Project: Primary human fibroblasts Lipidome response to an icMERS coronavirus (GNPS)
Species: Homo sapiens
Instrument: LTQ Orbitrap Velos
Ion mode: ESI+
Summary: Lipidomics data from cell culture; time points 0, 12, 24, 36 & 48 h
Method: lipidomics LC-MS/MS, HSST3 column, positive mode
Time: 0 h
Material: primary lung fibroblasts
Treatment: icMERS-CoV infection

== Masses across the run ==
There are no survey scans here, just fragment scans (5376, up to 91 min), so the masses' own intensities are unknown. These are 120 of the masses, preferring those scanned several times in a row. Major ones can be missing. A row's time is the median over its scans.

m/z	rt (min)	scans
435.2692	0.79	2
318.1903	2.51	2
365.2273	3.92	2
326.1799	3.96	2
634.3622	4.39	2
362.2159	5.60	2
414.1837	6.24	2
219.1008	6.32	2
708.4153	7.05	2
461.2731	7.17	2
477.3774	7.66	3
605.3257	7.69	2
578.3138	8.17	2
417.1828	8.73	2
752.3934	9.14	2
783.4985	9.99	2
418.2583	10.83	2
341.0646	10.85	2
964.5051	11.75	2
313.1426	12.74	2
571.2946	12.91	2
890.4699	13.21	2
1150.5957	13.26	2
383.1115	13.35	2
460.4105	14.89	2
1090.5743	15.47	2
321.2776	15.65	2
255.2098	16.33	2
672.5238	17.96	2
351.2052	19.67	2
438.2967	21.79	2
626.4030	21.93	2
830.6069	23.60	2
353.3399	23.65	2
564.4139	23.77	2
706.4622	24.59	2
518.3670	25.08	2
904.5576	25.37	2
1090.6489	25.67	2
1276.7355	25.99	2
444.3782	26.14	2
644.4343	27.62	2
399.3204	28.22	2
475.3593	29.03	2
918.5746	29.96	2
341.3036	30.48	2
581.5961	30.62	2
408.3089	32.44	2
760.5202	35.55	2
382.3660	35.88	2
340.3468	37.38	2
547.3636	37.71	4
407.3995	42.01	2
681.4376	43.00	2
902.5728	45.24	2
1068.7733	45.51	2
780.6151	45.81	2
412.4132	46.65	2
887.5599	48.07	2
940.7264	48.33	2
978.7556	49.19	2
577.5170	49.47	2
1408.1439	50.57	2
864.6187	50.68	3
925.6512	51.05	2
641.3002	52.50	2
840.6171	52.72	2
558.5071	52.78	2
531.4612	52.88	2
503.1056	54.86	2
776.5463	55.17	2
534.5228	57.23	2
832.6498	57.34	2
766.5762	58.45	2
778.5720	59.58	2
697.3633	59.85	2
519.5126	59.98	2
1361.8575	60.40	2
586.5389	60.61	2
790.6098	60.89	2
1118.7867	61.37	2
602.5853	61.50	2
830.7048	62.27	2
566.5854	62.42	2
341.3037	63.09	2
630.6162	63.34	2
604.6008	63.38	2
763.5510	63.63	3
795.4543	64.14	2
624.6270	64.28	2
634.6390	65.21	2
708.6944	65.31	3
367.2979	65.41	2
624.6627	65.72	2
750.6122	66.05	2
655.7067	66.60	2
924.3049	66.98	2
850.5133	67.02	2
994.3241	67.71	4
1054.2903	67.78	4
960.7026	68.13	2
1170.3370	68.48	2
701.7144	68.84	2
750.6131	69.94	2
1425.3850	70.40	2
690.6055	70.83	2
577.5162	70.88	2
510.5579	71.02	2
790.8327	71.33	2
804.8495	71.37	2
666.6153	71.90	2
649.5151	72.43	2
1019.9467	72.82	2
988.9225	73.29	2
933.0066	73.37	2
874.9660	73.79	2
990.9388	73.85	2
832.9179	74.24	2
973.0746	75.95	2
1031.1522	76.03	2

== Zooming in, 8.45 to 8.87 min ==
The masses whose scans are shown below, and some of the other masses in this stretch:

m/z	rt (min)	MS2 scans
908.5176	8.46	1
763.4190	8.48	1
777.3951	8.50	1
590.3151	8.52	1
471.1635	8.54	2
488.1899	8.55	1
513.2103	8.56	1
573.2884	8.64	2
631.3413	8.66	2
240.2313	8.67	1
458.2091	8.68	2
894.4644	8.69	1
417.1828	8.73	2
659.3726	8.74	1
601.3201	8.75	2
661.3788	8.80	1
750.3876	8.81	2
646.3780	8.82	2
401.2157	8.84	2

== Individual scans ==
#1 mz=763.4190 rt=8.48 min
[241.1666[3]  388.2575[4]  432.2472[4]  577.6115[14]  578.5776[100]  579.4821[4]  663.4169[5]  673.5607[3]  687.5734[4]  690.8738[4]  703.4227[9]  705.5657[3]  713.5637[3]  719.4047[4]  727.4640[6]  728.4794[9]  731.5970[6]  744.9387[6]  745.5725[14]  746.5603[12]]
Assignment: Best ion formula, uncertain: C36H63N2O15+. This ion alone may not settle the call. Some main peaks are unassigned, so the spectrum may be mixed.

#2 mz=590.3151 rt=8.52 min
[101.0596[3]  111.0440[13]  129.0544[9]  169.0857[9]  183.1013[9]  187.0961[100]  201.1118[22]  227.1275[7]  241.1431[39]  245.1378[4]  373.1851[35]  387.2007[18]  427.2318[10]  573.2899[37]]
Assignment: Ion C28H48NO12+, likely [M+NH4]+ of C28H44O12; structure open. Confidence 0.97.
Annotated peaks: 111.0440 = C6H7O2+ | 129.0544 = C6H9O3+ | 169.0857 = C9H13O3+ | 183.1013 = C10H15O3+ | 187.0961 = C9H15O4+ | 201.1118 = C10H17O4+ | 227.1275 = C12H19O4+ | 241.1431 = C13H21O4+ | 245.1378 = C12H21O5+ | 373.1851 = C18H29O8+ | 387.2007 = C19H31O8+ | 427.2318 = C22H35O8+ | 573.2899 = C28H45O12+ (NH3 lost)

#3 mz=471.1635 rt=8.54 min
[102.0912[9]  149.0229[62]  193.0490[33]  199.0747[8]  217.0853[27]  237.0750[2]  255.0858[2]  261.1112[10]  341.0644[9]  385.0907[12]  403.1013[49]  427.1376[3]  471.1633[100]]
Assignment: Best ion formula, uncertain: C25H27O9+. Confidence 0.54.
Annotated peaks: 149.0229 = C8H5O3+ | 193.0490 = C10H9O4+ | 199.0747 = C13H11O2+ | 217.0853 = C13H13O3+ | 261.1112 = C15H17O4+ | 341.0644 = C18H13O7+ | 385.0907 = C20H17O8+ (C5H10O lost) | 403.1013 = C20H19O9+ (C5H8 lost) | 427.1376 = C23H23O8+ (C2H4O lost) | 471.1633 = C25H27O9+ (precursor)
Structure candidates for C25H26O9 [M+H]+, most likely first: O=C1OCCCCCOC(=O)c2ccc(cc2)C(=O)OCCOCCOC(=O)c2ccc1cc2 (in silico) (0.09) | CC1(C)COC(=O)c2ccc(cc2)C(=O)OCCOCCOC(=O)c2ccc(cc2)C(=O)OC1 (in silico) (0.03) | something else (0.88)

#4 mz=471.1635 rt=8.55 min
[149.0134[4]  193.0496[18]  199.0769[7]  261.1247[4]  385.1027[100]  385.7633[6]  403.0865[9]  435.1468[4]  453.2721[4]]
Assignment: Composition C25H27O9+; not identified further. This ion alone may not settle the call. Some main peaks are unassigned, so the spectrum may be mixed.

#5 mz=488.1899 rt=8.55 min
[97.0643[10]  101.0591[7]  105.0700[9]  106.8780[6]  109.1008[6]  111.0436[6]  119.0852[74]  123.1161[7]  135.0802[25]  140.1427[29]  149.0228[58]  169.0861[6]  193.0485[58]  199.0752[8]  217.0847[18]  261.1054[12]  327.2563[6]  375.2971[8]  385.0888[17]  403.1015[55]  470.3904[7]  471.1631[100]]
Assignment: Composition C25H30NO9+; not identified further. Confidence 0.96.
Annotated peaks: 97.0643 = C6H9O+ | 101.0591 = C5H9O2+ | 105.0700 = C8H9+ | 109.1008 = C8H13+ | 111.0436 = C6H7O2+ | 119.0852 = C9H11+ | 123.1161 = C9H15+ | 135.0802 = C9H11O+ | 149.0228 = C8H5O3+ | 169.0861 = C9H13O3+ | 193.0485 = C10H9O4+ | 199.0752 = C13H11O2+ | 217.0847 = C13H13O3+ | 403.1015 = C20H19O9+ (C5H11N lost) | 471.1631 = C25H27O9+ (NH3 lost)

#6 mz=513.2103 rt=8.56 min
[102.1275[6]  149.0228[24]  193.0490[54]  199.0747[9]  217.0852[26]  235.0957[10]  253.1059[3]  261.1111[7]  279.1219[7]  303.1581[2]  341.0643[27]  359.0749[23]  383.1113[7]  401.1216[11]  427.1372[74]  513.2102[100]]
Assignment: Best ion formula, uncertain: C28H33O9+. Confidence 0.56.
Annotated peaks: 149.0228 = C8H5O3+ | 193.0490 = C10H9O4+ | 199.0747 = C13H11O2+ | 217.0852 = C13H13O3+ | 235.0957 = C13H15O4+ | 261.1111 = C15H17O4+ | 279.1219 = C15H19O5+ | 341.0643 = C18H13O7+ | 359.0749 = C18H15O8+ | 383.1113 = C21H19O7+ | 401.1216 = C21H21O8+ | 427.1372 = C23H23O8+ (C5H10O lost) | 513.2102 = C28H33O9+ (precursor)

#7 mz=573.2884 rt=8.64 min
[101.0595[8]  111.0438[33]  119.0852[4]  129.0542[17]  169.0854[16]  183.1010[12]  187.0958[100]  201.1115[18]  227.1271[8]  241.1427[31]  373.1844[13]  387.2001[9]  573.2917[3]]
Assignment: Ion C28H45O12+, likely [M+H]+ of C28H44O12; structure open. Confidence 0.80.
Annotated peaks: 101.0595 = C5H9O2+ | 111.0438 = C6H7O2+ | 129.0542 = C6H9O3+ | 169.0854 = C9H13O3+ | 183.1010 = C10H15O3+ | 187.0958 = C9H15O4+ | 201.1115 = C10H17O4+ | 227.1271 = C12H19O4+ | 241.1427 = C13H21O4+ | 373.1844 = C18H29O8+ | 387.2001 = C19H31O8+ | 573.2917 = C28H45O12+ (precursor)

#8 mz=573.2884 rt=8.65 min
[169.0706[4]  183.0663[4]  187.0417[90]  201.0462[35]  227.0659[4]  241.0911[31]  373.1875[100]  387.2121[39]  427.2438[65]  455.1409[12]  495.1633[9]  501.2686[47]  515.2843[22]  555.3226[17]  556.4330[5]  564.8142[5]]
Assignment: Composition C28H45O12+; not identified further. This scan alone may not settle the call.

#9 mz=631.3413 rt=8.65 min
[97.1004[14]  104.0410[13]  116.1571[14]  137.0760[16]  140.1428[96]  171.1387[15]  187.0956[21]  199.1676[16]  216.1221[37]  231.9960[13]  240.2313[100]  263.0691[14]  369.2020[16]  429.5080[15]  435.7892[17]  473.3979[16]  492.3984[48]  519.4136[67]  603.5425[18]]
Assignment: Fragments with one fitting formula: 140.1428 C9H18N+, 97.1004 C7H13+.

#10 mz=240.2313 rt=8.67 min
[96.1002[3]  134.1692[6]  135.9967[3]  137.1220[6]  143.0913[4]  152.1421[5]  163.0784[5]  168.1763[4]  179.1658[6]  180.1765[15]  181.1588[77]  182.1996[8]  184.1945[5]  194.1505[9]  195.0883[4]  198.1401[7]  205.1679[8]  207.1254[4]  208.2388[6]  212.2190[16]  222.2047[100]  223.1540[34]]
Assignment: Best ion formula, uncertain: C15H30NO+. Some main peaks are unassigned, so the spectrum may be mixed.

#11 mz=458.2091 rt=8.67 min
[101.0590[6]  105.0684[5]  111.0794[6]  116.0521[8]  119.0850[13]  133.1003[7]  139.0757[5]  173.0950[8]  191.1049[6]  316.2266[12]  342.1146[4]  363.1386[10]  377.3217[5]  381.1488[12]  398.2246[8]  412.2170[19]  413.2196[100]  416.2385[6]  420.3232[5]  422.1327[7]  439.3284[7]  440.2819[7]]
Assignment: Best ion formula, uncertain: C24H32N3O4S+. This ion alone may not settle the call.

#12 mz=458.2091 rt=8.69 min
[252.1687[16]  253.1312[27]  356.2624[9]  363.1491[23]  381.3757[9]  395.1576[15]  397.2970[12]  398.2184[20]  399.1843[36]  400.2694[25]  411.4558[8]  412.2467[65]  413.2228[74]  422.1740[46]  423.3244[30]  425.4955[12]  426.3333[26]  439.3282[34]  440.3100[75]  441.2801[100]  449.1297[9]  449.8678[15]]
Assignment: Best ion formula, uncertain: C24H32N3O4S+. This ion alone may not settle the call. Some main peaks are unassigned, so the spectrum may be mixed.

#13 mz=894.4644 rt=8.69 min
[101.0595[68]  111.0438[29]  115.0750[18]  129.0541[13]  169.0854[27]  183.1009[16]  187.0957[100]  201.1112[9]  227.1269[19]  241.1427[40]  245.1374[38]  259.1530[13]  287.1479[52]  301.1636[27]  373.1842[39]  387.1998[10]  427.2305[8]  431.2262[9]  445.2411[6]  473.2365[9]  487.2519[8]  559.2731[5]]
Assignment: Fragments with one fitting formula: 129.0541 C6H9O3+, 115.0750 C6H11O2+, 111.0438 C6H7O2+, 101.0595 C5H9O2+.

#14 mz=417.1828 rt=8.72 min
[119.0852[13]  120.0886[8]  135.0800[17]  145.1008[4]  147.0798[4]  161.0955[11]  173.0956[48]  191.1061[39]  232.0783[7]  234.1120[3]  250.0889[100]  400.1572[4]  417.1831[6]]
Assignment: Ion C22H29N2O4S+, likely [M+NH4]+ of C22H25NO4S; structure open. Confidence 0.82.
Annotated peaks: 119.0852 = C9H11+ | 135.0800 = C9H11O+ | 145.1008 = C11H13+ | 147.0798 = C10H11O+ | 161.0955 = C11H13O+ | 173.0956 = C12H13O+ | 191.1061 = C12H15O2+ | 232.0783 = C13H14NOS+ | 250.0889 = C13H16NO2S+ | 400.1572 = C22H26NO4S+ (NH3 lost) | 417.1831 = C22H29N2O4S+ (precursor)

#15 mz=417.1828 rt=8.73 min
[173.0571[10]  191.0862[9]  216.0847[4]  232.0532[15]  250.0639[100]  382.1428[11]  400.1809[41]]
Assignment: Best ion formula, uncertain: C22H29N2O4S+. This scan alone may not settle the call.

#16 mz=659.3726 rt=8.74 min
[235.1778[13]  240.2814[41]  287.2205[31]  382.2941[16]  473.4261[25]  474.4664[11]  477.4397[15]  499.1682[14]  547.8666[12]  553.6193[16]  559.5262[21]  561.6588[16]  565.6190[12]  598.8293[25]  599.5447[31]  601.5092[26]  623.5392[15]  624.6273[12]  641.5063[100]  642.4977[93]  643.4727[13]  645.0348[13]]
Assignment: Best ion formula, uncertain: C32H55N2O12+. This ion alone may not settle the call. Some main peaks are unassigned, so the spectrum may be mixed.

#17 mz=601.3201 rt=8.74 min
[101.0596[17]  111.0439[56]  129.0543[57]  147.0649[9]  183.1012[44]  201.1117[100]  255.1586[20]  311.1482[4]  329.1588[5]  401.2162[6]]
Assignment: Tentatively (AA-BD)3 cyclic, O=C1CCCCC(=O)OCCCCOC(=O)CCCCC(=O)OCCCCOC(=O)CCCCC(=O)OCCCCO1 (C30H48O12, [M+H]+). Confidence 0.57.
Annotated peaks: 101.0596 = C5H9O2+ | 111.0439 = C6H7O2+ | 129.0543 = C6H9O3+ | 147.0649 = C6H11O4+ | 183.1012 = C10H15O3+ | 201.1117 = C10H17O4+ | 255.1586 = C14H23O4+ | 329.1588 = C16H25O7+ | 401.2162 = C20H33O8+
Structure candidates for C30H48O12 [M+H]+, most likely first: (AA-BD)3 cyclic, O=C1CCCCC(=O)OCCCCOC(=O)CCCCC(=O)OCCCCOC(=O)CCCCC(=O)OCCCCO1 (0.57) | something else (0.43)

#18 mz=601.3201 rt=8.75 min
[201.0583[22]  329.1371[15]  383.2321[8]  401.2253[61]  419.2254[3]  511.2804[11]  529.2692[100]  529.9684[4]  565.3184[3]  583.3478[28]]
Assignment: Composition C30H49O12+; not identified further. This scan alone may not settle the call. Some main peaks are unassigned, so the spectrum may be mixed.

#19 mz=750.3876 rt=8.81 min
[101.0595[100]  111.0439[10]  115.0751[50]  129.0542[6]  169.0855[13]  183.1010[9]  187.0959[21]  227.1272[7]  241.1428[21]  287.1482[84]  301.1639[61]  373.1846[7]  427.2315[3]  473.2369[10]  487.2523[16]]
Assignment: Ion C35H60NO16+, likely [M+NH4]+ of C35H56O16; structure open. Confidence 0.86.
Annotated peaks: 101.0595 = C5H9O2+ | 111.0439 = C6H7O2+ | 115.0751 = C6H11O2+ | 129.0542 = C6H9O3+ | 169.0855 = C9H13O3+ | 183.1010 = C10H15O3+ | 187.0959 = C9H15O4+ | 227.1272 = C12H19O4+ | 241.1428 = C13H21O4+ | 287.1482 = C14H23O6+ | 301.1639 = C15H25O6+ | 373.1846 = C18H29O8+ | 473.2369 = C23H37O10+ | 487.2523 = C24H39O10+

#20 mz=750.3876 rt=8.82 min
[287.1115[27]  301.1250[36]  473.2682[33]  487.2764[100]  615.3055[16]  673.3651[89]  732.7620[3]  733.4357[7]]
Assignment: Composition C35H60NO16+; not identified further. This scan alone may not settle the call. Confidence 0.92.
Annotated peaks: 287.1115 = C13H19O7+ | 487.2764 = C24H41NO9+•

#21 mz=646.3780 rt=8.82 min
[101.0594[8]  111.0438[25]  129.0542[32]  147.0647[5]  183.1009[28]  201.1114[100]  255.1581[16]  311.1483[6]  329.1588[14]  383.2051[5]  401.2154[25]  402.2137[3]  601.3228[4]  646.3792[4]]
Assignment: Best ion formula, uncertain: C32H56NO12+. Confidence 0.65.
Annotated peaks: 101.0594 = C5H9O2+ | 111.0438 = C6H7O2+ | 129.0542 = C6H9O3+ | 147.0647 = C6H11O4+ | 183.1009 = C10H15O3+ | 201.1114 = C10H17O4+ | 255.1581 = C14H23O4+ | 311.1483 = C16H23O6+ | 329.1588 = C16H25O7+ | 383.2051 = C20H31O7+ | 401.2154 = C20H33O8+ | 646.3792 = C32H56NO12+ (precursor)
Structure candidates for C32H52O12 [M+NH4]+, most likely first: O=C1CCCCCCC(=O)OCCCCOC(=O)CCCCC(=O)OCCCCOC(=O)CCCCC(=O)OCCCCO1 (in silico) (0.10) | something else (0.90)

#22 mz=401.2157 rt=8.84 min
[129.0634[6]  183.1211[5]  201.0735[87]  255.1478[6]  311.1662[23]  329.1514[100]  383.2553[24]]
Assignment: Composition C20H33O8+; not identified further. This scan alone may not settle the call. Some main peaks are unassigned, so the spectrum may be mixed.

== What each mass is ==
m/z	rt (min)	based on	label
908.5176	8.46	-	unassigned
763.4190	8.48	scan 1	tentatively C36H63N2O15+ (the spectrum may be mixed)
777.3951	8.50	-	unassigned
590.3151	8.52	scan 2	probably C28H44O12 [M+NH4]+
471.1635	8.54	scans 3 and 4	tentatively C25H27O9+
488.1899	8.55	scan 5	C25H30NO9+
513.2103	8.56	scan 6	tentatively C28H33O9+
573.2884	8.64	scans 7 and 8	probably C28H44O12 [M+H]+
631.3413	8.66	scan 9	unassigned
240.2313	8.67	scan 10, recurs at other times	tentatively C15H30NO+ (the spectrum may be mixed) (perhaps background, or a peak's tail)
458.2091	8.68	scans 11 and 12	tentatively C24H32N3O4S+
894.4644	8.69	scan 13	unassigned
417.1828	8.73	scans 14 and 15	probably C22H25NO4S [M+NH4]+
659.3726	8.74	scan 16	tentatively C32H55N2O12+ (the spectrum may be mixed)
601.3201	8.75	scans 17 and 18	tentatively (AA-BD)3 cyclic, C30H48O12 [M+H]+, usually a lab contaminant
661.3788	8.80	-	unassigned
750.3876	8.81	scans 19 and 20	probably C35H56O16 [M+NH4]+
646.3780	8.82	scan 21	tentatively C32H56NO12+
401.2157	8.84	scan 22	probably C20H33O8+ (the spectrum may be mixed)